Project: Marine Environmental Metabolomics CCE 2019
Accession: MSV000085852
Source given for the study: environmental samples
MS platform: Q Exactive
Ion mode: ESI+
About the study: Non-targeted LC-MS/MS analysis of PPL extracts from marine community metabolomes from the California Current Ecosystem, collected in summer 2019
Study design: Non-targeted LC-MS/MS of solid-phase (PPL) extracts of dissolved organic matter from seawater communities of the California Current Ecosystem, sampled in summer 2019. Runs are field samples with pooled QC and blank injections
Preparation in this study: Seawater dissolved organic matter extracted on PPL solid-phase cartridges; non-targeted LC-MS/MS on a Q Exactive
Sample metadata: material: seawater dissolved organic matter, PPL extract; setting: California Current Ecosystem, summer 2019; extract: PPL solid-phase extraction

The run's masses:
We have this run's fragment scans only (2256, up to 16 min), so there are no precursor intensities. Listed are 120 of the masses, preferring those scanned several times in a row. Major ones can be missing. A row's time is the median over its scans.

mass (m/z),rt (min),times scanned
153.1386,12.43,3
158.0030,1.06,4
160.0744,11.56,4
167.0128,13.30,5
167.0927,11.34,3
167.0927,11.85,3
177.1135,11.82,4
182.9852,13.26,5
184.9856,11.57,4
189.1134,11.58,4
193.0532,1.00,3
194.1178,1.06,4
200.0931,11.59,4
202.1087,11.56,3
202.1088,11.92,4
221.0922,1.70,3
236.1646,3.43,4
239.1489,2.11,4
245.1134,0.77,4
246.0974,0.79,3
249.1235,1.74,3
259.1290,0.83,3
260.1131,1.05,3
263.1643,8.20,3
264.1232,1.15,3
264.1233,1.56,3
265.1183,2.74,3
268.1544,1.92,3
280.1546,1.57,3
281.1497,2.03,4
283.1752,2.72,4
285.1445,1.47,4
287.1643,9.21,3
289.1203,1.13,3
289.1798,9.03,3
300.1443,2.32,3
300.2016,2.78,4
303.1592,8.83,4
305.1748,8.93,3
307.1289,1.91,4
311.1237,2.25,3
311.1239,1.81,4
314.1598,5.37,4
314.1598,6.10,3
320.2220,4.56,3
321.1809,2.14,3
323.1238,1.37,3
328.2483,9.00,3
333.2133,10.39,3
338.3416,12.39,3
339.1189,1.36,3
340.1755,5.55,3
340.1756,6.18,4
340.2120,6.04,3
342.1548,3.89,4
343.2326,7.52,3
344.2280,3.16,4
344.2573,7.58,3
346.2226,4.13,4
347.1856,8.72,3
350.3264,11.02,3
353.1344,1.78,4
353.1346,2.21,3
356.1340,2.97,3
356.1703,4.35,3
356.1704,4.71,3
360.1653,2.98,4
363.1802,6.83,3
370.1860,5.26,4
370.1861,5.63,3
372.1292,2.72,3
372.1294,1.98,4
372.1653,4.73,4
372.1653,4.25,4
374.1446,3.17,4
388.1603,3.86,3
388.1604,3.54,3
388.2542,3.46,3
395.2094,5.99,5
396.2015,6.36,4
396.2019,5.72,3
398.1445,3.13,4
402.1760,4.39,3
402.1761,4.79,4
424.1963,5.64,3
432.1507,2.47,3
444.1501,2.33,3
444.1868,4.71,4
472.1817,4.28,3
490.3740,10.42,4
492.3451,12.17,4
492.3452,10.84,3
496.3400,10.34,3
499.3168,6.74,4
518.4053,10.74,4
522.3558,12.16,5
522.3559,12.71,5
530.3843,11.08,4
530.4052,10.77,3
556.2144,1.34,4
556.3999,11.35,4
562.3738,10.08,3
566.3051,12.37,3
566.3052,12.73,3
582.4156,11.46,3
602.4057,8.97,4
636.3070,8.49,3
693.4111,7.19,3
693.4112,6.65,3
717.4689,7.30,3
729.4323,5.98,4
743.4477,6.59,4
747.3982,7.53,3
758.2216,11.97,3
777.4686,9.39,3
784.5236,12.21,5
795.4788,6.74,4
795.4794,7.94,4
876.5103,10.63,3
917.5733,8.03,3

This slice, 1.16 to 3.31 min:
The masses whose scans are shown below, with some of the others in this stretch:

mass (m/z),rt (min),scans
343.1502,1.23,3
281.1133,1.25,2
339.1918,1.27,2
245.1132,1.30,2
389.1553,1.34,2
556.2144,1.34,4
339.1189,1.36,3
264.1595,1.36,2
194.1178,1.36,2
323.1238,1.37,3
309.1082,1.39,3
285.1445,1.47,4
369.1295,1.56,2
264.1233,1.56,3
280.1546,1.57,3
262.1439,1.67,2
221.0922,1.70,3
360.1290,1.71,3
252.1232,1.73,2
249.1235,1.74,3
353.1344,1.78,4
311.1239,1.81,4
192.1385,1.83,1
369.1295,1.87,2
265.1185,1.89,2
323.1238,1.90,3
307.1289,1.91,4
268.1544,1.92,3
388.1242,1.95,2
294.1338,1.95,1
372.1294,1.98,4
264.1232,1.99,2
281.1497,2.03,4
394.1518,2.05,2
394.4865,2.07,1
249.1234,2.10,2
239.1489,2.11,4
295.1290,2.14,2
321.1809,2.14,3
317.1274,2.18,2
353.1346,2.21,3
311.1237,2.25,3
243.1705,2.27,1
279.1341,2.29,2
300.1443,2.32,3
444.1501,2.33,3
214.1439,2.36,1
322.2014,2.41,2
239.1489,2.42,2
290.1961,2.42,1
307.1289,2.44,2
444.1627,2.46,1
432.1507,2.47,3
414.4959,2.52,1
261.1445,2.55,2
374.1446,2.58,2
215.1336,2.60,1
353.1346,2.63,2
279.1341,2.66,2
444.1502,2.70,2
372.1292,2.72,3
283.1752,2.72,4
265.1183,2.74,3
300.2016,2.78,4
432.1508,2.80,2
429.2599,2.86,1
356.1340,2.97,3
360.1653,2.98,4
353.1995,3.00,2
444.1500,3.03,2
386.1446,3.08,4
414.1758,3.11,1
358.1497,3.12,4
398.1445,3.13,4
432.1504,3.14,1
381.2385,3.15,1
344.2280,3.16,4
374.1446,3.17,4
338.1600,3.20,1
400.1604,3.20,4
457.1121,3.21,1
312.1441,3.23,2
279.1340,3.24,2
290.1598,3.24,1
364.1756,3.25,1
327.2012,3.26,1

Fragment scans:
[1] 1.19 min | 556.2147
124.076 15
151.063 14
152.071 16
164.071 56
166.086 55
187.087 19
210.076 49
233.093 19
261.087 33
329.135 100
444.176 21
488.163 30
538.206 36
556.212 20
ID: Mass differences fit H2O to 538.206. Small ions: 152.071 C8H10NO2+, 124.076 C7H10NO+. No formula scored well. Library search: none.

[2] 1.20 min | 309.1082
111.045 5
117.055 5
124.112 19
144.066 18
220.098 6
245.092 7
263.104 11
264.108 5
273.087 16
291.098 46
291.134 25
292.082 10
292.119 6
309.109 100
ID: Ion C14H17N2O6+, likely [M+H]+ of C14H16N2O6; structure open.
Peaks:
- 309.109: C14H17N2O6+ (precursor)
- 292.082: C14H14NO6+ (NH3 lost)
- 291.098: C14H15N2O5+ (H2O lost)
- 273.087: C14H13N2O4+ (2 H2O lost)
- 263.104: C13H15N2O4+ (CH2O2 lost)
- 220.098: C12H14NO3+ (C2H3NO3 lost)
- 144.066: C6H10NO3+
- 124.112: C8H14N+
- 117.055: C5H9O3+
- 111.045: C6H7O2+

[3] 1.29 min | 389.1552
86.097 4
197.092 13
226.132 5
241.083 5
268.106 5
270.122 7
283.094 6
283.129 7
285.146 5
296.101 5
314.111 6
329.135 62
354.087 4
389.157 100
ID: Ion C16H25N2O9+, likely [M+H]+ of C16H24N2O9; structure open. Likely class: Carboxylic acids and derivatives.
Peaks:
- 389.157: C16H25N2O9+ (precursor)
- 329.135: C14H21N2O7+ (C2H4O2 lost)
- 285.146: C13H21N2O5+
- 283.129: C13H19N2O5+
- 283.094: C12H15N2O6+
- 270.122: C12H18N2O5+•
- 241.083: C10H13N2O5+
- 197.092: C9H13N2O3+
- 86.097: C5H12N+

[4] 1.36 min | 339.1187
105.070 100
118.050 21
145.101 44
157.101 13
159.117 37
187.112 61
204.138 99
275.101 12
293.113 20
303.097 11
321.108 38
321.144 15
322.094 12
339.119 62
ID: Ion C15H19N2O7+, likely [M+H]+ of C15H18N2O7; structure open.
Peaks:
- 339.119: C15H19N2O7+ (precursor)
- 322.094: C15H16NO7+ (NH3 lost)
- 321.108: C15H17N2O6+ (H2O lost)
- 275.101: C11H17NO7+•
- 204.138: C13H18NO+
- 187.112: C13H15O+
- 159.117: C12H15+
- 157.101: C12H13+
- 118.050: C4H8NO3+
- 105.070: C8H9+

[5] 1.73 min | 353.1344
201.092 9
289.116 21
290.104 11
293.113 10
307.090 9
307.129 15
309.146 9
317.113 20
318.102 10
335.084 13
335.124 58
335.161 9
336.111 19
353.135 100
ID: Tentative composition C16H21N2O7+.
Peaks:
- 353.135: C16H21N2O7+ (precursor)
- 335.124: C16H19N2O6+ (H2O lost)
- 317.113: C16H17N2O5+ (2 H2O lost)
- 309.146: C15H21N2O5+ (CO2 lost)
- 307.129: C15H19N2O5+ (CH2O2 lost)
- 290.104: C15H16NO5+ (CH5NO2 lost)
- 289.116: C12H19NO7+•
- 201.092: C13H13O2+

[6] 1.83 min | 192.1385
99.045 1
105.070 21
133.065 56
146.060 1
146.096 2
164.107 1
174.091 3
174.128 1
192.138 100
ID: Composition C12H18NO+; not identified further.
Ranked candidates for C12H18NO [M]+:
- (4-acetylphenyl)methyl-trimethylazanium, CC(=O)c1ccc(C[N+](C)(C)C)cc1, p=0.45
- none of these, p=0.55
Peaks:
- 192.138: C12H18NO+ (precursor)
- 133.065: C9H9O+ (C3H9N lost)
- 105.070: C8H9+ (C4H9NO lost)

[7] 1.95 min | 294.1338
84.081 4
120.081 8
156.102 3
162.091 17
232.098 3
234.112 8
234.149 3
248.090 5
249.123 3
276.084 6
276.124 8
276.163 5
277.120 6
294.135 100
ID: Ion C15H20NO5+, likely [M+H]+ of C15H19NO5; structure open.
Peaks:
- 294.135: C15H20NO5+ (precursor)
- 276.124: C15H18NO4+ (H2O lost)
- 232.098: C13H14NO3+ (C2H6O2 lost)
- 162.091: C10H12NO+
- 156.102: C8H14NO2+
- 120.081: C8H10N+
- 84.081: C5H10N+

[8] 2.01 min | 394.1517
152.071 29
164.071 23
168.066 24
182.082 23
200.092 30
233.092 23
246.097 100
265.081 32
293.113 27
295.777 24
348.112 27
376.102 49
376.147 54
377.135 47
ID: Mass differences fit C2H6O to 348.112. Small ions: 168.066 C8H10NO3+, 152.071 C8H10NO2+. No formula scored well. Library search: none.

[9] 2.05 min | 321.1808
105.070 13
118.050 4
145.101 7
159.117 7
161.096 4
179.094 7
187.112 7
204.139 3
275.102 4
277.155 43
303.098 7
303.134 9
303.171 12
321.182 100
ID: Tentative composition C17H25N2O4+.
Peaks:
- 321.182: C17H25N2O4+ (precursor)
- 303.171: C17H23N2O3+ (H2O lost)
- 277.155: C15H21N2O3+ (C2H4O lost)
- 204.139: C13H18NO+
- 187.112: C13H15O+
- 179.094: C10H13NO2+•
- 161.096: C11H13O+
- 159.117: C12H15+
- 118.050: C4H8NO3+
- 105.070: C8H9+

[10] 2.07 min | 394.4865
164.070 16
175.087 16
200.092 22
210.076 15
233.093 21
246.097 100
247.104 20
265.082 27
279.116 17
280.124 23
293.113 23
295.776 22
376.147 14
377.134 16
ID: No formula scored well. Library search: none.

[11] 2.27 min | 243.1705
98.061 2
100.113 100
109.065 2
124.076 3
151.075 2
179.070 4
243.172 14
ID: Ion C12H23N2O3+, likely [M+H]+ of C12H22N2O3; structure open. Likely class: Carboxylic acids and derivatives.
Peaks:
- 243.172: C12H23N2O3+ (precursor)
- 100.113: C6H14N+

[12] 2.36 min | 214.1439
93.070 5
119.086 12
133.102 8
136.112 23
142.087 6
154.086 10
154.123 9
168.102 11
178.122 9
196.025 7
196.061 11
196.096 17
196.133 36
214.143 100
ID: Composition C11H20NO3+; not identified further.
Peaks:
- 214.143: C11H20NO3+ (precursor)
- 196.133: C11H18NO2+ (H2O lost)
- 178.122: C11H16NO+ (2 H2O lost)
- 168.102: C9H14NO2+ (C2H6O lost)
- 154.123: C9H16NO+ (C2H4O2 lost)
- 154.086: C8H12NO2+ (C3H8O lost)
- 142.087: C7H12NO2+ (C4H8O lost)
- 136.112: C9H14N+ (C2H6O3 lost)
- 119.086: C9H11+
- 93.070: C7H9+

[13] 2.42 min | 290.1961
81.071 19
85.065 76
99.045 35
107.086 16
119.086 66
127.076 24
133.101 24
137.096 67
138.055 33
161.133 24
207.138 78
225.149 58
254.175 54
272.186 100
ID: Composition C14H28NO5+; not identified further.
Peaks:
- 272.186: C14H26NO4+ (H2O lost)
- 254.175: C14H24NO3+ (2 H2O lost)
- 225.149: C13H21O3+
- 207.138: C13H19O2+
- 161.133: C12H17+
- 138.055: C7H8NO2+
- 137.096: C9H13O+
- 127.076: C7H11O2+
- 119.086: C9H11+
- 107.086: C8H11+
- 99.045: C5H7O2+
- 85.065: C5H9O+
- 81.071: C6H9+

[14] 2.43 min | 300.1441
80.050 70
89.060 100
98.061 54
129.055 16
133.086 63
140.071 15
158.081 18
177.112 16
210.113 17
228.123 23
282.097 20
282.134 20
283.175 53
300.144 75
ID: Composition C14H22NO6+; not identified further.
Peaks:
- 300.144: C14H22NO6+ (precursor)
- 228.123: C11H18NO4+ (C3H4O2 lost)
- 210.113: C11H16NO3+ (C3H6O3 lost)
- 177.112: C8H17O4+
- 158.081: C7H12NO3+
- 140.071: C7H10NO2+
- 129.055: C6H9O3+
- 98.061: C5H8NO+
- 89.060: C4H9O2+
- 80.050: C5H6N+

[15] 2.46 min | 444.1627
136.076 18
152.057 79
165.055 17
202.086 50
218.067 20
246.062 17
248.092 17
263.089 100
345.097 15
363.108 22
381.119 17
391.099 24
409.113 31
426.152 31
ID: Ion C19H22N7O6+, likely [M+H]+ of C19H21N7O6; structure open. Likely class: Carboxylic acids and derivatives.
Peaks:
- 426.152: C19H20N7O5+ (H2O lost)
- 381.119: C17H15N7O4+•
- 363.108: C17H13N7O3+•
- 345.097: C16H15N3O6+•
- 263.089: C10H11N6O3+
- 202.086: C12H12NO2+
- 165.055: C9H9O3+
- 136.076: C8H10NO+

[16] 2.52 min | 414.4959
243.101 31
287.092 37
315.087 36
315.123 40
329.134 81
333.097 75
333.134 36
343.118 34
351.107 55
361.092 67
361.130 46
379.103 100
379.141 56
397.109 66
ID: No formula scored well. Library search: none.

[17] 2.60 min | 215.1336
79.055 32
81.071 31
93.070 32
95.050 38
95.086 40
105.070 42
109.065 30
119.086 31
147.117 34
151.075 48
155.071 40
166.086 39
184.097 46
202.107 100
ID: Small ions: 81.071 C6H9+, 79.055 C6H7+. No formula scored well. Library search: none.

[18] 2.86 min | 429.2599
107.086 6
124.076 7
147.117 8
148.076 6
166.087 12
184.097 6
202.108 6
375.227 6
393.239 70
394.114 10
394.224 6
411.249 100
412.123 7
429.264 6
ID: Ion C21H37N2O7+, likely [M+H]+ of C21H36N2O7; structure open.
Peaks:
- 429.264: C21H37N2O7+ (precursor)
- 411.249: C21H35N2O6+ (H2O lost)
- 394.224: C21H32NO6+ (H2O + NH3 lost)
- 393.239: C21H33N2O5+ (2 H2O lost)
- 202.108: C9H16NO4+
- 184.097: C9H14NO3+
- 166.087: C9H12NO2+
- 148.076: C9H10NO+
- 147.117: C11H15+
- 124.076: C7H10NO+
- 107.086: C8H11+

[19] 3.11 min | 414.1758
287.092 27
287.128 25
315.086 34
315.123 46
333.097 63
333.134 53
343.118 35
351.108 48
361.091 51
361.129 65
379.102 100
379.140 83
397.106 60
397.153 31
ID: Ion C19H28NO9+, likely [M+NH4]+ of C19H24O9; structure open.
Peaks:
- 379.140: C19H23O8+ (H2O + NH3 lost)
- 361.129: C19H21O7+ (2 H2O + NH3 lost)
- 351.108: C17H19O8+
- 343.118: C19H19O6+
- 333.134: C18H21O6+
- 315.123: C18H19O5+
- 315.086: C17H15O6+
- 287.092: C16H15O5+

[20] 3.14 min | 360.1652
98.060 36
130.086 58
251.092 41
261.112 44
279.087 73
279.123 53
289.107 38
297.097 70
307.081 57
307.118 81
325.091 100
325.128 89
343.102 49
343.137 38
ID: Composition C16H26NO8+; not identified further.
Peaks:
- 325.128: C16H21O7+ (H2O + NH3 lost)
- 307.118: C16H19O6+ (2 H2O + NH3 lost)
- 297.097: C14H17O7+
- 289.107: C16H17O5+
- 279.087: C14H15O6+
- 261.112: C15H17O4+
- 251.092: C13H15O5+

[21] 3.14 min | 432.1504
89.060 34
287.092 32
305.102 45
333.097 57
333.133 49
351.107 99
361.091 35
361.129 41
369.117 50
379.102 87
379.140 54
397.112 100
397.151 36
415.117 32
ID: Tentative composition C18H26NO11+. This ion alone may not settle the call.

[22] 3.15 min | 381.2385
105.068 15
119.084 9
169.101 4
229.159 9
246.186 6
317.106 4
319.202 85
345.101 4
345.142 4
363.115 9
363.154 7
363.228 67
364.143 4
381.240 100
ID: Tentative composition C20H33N2O5+.
Peaks:
- 381.240: C20H33N2O5+ (precursor)
- 363.228: C20H31N2O4+ (H2O lost)
- 319.202: C18H27N2O3+ (C2H6O2 lost)
- 246.186: C16H24NO+
- 229.159: C16H21O+
- 169.101: C13H13+

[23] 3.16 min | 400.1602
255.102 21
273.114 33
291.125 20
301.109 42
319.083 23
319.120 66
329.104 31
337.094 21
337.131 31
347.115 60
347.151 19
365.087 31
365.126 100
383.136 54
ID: Ion C18H26NO9+, likely [M+NH4]+ of C18H22O9; structure open.

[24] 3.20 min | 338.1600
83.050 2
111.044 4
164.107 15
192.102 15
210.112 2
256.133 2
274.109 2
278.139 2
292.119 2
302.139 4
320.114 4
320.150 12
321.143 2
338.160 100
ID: Composition C17H24NO6+; not identified further.
Peaks:
- 338.160: C17H24NO6+ (precursor)
- 320.150: C17H22NO5+ (H2O lost)
- 302.139: C17H20NO4+ (2 H2O lost)
- 292.119: C15H18NO5+ (C2H6O lost)
- 278.139: C15H20NO4+ (C2H4O2 lost)
- 274.109: C15H16NO4+
- 210.112: C11H16NO3+
- 192.102: C11H14NO2+
- 164.107: C10H14NO+
- 111.044: C6H7O2+
- 83.050: C5H7O+

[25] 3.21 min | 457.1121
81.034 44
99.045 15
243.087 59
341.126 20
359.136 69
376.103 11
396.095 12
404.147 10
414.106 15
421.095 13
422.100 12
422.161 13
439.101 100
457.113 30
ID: Likely flavin mononucleotide, Cc1cc2nc3c(O)nc(=O)nc-3n(CC(O)C(O)C(O)COP(=O)(O)O)c2cc1C (C17H21N4O9P, [M+H]+). Likely class: Pteridines and derivatives.
Ranked candidates for C17H21N4O9P [M+H]+:
- flavin mononucleotide, Cc1cc2nc3c(O)nc(=O)nc-3n(CC(O)C(O)C(O)COP(=O)(O)O)c2cc1C, p=0.85
- Cc1cc2nc3c(=O)[nH]c(=O)nc-3n(CC(O)C(OP(=O)(O)O)C(O)CO)c2cc1C, p=0.03
- none of these, p=0.12
Peaks:
- 457.113: C17H22N4O9P+ (precursor)
- 422.100: C17H19N4O7P+•
- 414.106: C16H21N3O8P+ (HNCO lost)
- 359.136: C17H19N4O5+ from *CC(O)C(O)C(O)Cn1c2nc(=O)nc(O)c-2nc2cc(C)c(C)cc21
- 243.087: C11H15O6+
- 99.045: C5H7O2+
- 81.034: C5H5O+

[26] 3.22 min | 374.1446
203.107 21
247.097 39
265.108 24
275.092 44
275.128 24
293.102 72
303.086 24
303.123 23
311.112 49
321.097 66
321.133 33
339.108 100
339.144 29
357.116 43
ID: Ion C16H24NO9+, likely [M+NH4]+ of C16H20O9; structure open.
Peaks:
- 339.108: C16H19O8+ (H2O + NH3 lost)
- 321.097: C16H17O7+ (2 H2O + NH3 lost)
- 293.102: C15H17O6+
- 275.092: C15H15O5+
- 265.108: C14H17O5+
- 247.097: C14H15O4+
- 203.107: C13H15O2+

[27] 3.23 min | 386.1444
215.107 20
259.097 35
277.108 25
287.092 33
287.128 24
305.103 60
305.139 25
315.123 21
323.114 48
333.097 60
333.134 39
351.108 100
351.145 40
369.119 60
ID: Composition C17H24NO9+; not identified further.
Peaks:
- 369.119: C17H21O9+ (NH3 lost)
- 351.108: C17H19O8+ (H2O + NH3 lost)
- 333.097: C17H17O7+ (2 H2O + NH3 lost)
- 323.114: C16H19O7+ (CH5NO2 lost)
- 305.103: C16H17O6+
- 287.092: C16H15O5+
- 277.108: C15H17O5+
- 259.097: C15H15O4+
- 215.107: C14H15O2+

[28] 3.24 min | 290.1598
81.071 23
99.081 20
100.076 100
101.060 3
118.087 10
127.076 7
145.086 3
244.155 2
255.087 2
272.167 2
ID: Ion C13H24NO6+, likely [M+H]+ of C13H23NO6; structure open. Likely class: Carboxylic acids and derivatives.
Peaks:
- 127.076: C7H11O2+
- 118.087: C5H12NO2+
- 100.076: C5H10NO+
- 99.081: C6H11O+
- 81.071: C6H9+

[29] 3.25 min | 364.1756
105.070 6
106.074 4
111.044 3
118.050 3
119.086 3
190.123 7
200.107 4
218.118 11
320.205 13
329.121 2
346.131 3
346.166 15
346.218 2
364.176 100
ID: Composition C19H26NO6+; not identified further.
Peaks:
- 364.176: C19H26NO6+ (precursor)
- 346.166: C19H24NO5+ (H2O lost)
- 218.118: C13H16NO2+
- 200.107: C13H14NO+
- 190.123: C12H16NO+
- 119.086: C9H11+
- 118.050: C4H8NO3+
- 111.044: C6H7O2+
- 105.070: C8H9+

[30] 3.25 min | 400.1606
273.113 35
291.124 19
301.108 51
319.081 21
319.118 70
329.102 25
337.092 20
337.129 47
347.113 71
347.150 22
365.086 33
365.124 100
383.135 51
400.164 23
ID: Composition C18H26NO9+; not identified further.
Peaks:
- 400.164: C18H26NO9+ (precursor)
- 383.135: C18H23O9+ (NH3 lost)
- 365.124: C18H21O8+ (H2O + NH3 lost)
- 347.113: C18H19O7+ (2 H2O + NH3 lost)
- 337.129: C17H21O7+ (CH5NO2 lost)
- 329.102: C18H17O6+
- 319.118: C17H19O6+
- 319.081: C16H15O7+
- 301.108: C17H17O5+
- 291.124: C16H19O5+
- 273.113: C16H17O4+

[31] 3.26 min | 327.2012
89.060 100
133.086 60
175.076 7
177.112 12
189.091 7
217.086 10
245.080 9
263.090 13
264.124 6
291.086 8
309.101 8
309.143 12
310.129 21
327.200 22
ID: Tentatively heptaethylene glycol, OCCOCCOCCOCCOCCOCCOCCO or a related isomer (C14H30O8, [M+H]+).
Ranked candidates for C14H30O8 [M+H]+:
- heptaethylene glycol, OCCOCCOCCOCCOCCOCCOCCO, p=0.14
- none of these, p=0.86
Peaks:
- 327.200: C14H31O8+ (precursor)
- 177.112: C8H17O4+
- 175.076: C11H11O2+
- 89.060: C4H9O2+

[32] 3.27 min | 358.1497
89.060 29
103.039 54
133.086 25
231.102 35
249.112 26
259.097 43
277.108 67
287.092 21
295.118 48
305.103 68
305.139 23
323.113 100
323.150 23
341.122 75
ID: Ion C16H24NO8+, likely [M+NH4]+ of C16H20O8; structure open.
Peaks:
- 323.113: C16H19O7+ (H2O + NH3 lost)
- 305.103: C16H17O6+ (2 H2O + NH3 lost)
- 295.118: C15H19O6+ (CH5NO2 lost)
- 287.092: C16H15O5+
- 277.108: C15H17O5+
- 259.097: C15H15O4+
- 249.112: C14H17O4+
- 231.102: C14H15O3+
- 103.039: C4H7O3+
- 89.060: C4H9O2+

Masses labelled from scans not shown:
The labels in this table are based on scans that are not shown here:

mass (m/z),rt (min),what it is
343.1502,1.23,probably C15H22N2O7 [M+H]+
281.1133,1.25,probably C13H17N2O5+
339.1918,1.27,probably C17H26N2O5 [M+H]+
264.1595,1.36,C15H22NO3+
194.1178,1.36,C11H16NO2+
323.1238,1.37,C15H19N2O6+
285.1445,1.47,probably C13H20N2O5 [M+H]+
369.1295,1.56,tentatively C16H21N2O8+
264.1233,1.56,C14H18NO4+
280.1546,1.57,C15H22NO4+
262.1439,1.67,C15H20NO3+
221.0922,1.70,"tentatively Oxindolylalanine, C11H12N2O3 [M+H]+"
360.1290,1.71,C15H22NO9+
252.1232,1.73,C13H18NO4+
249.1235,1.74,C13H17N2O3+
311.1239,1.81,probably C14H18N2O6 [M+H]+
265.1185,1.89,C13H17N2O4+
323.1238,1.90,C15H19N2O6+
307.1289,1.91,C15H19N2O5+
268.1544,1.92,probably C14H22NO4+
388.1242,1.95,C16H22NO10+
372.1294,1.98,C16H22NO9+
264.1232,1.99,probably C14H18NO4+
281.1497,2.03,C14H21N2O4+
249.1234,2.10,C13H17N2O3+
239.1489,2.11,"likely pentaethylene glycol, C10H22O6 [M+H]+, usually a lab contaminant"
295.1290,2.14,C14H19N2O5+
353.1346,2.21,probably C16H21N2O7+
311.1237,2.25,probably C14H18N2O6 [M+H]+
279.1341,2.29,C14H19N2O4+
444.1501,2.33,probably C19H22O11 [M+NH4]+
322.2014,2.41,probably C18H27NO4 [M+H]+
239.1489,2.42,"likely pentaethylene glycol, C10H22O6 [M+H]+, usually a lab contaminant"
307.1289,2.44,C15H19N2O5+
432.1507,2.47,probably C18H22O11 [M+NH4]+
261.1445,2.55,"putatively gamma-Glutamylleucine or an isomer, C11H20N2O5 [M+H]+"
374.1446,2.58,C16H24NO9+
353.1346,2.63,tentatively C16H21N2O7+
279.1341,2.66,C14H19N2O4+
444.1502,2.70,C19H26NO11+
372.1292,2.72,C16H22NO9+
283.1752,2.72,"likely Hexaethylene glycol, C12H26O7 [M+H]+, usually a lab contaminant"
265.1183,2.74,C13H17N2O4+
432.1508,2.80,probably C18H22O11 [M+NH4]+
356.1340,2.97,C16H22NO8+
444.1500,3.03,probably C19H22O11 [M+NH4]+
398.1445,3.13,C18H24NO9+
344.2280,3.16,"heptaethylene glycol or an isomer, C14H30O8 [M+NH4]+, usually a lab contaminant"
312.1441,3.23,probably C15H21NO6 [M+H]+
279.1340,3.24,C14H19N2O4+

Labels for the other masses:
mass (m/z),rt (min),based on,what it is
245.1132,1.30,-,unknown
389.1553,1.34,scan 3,probably C16H24N2O9 [M+H]+
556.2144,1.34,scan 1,unknown
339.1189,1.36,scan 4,probably C15H18N2O7 [M+H]+
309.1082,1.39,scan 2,probably C14H16N2O6 [M+H]+
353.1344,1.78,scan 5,tentatively C16H21N2O7+
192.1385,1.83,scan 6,C12H18NO+
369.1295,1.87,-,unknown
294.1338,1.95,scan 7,probably C15H19NO5 [M+H]+
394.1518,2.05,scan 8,unknown
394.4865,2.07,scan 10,unknown
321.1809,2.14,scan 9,tentatively C17H25N2O4+
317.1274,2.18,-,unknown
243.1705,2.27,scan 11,probably C12H22N2O3 [M+H]+
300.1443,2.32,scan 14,C14H22NO6+
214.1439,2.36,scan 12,C11H20NO3+
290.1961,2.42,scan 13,C14H28NO5+
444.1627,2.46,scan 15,probably C19H21N7O6 [M+H]+
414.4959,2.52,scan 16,unknown
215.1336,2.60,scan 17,unknown
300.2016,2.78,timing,"probably [M+NH4]+ of the molecule that gives 283.1752 (likely Hexaethylene glycol), usually a lab contaminant"
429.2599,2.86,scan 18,probably C21H36N2O7 [M+H]+
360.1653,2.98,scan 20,C16H26NO8+
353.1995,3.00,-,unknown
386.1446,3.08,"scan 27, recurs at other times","C17H24NO9+ (perhaps background, or a peak's tail)"
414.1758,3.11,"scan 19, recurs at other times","probably C19H24O9 [M+NH4]+ (perhaps background, or a peak's tail)"
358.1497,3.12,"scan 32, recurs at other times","probably C16H20O8 [M+NH4]+ (perhaps background, or a peak's tail)"
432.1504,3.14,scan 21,tentatively C18H26NO11+
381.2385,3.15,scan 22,tentatively C20H33N2O5+
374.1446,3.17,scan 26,probably C16H20O9 [M+NH4]+
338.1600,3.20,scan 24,C17H24NO6+
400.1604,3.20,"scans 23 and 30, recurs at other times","probably C18H22O9 [M+NH4]+ (perhaps background, or a peak's tail)"
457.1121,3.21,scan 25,"likely flavin mononucleotide, C17H21N4O9P [M+H]+"
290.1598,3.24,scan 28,probably C13H23NO6 [M+H]+
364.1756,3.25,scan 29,C19H26NO6+
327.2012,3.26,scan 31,"tentatively heptaethylene glycol or an isomer, C14H30O8 [M+H]+, usually a lab contaminant"

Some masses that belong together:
- At 2.72 min, 2 masses probably come from one molecule, likely Hexaethylene glycol (C12H26O7), usually a lab contaminant: 283.1752 [M+H]+ and 300.2016 [M+NH4]+.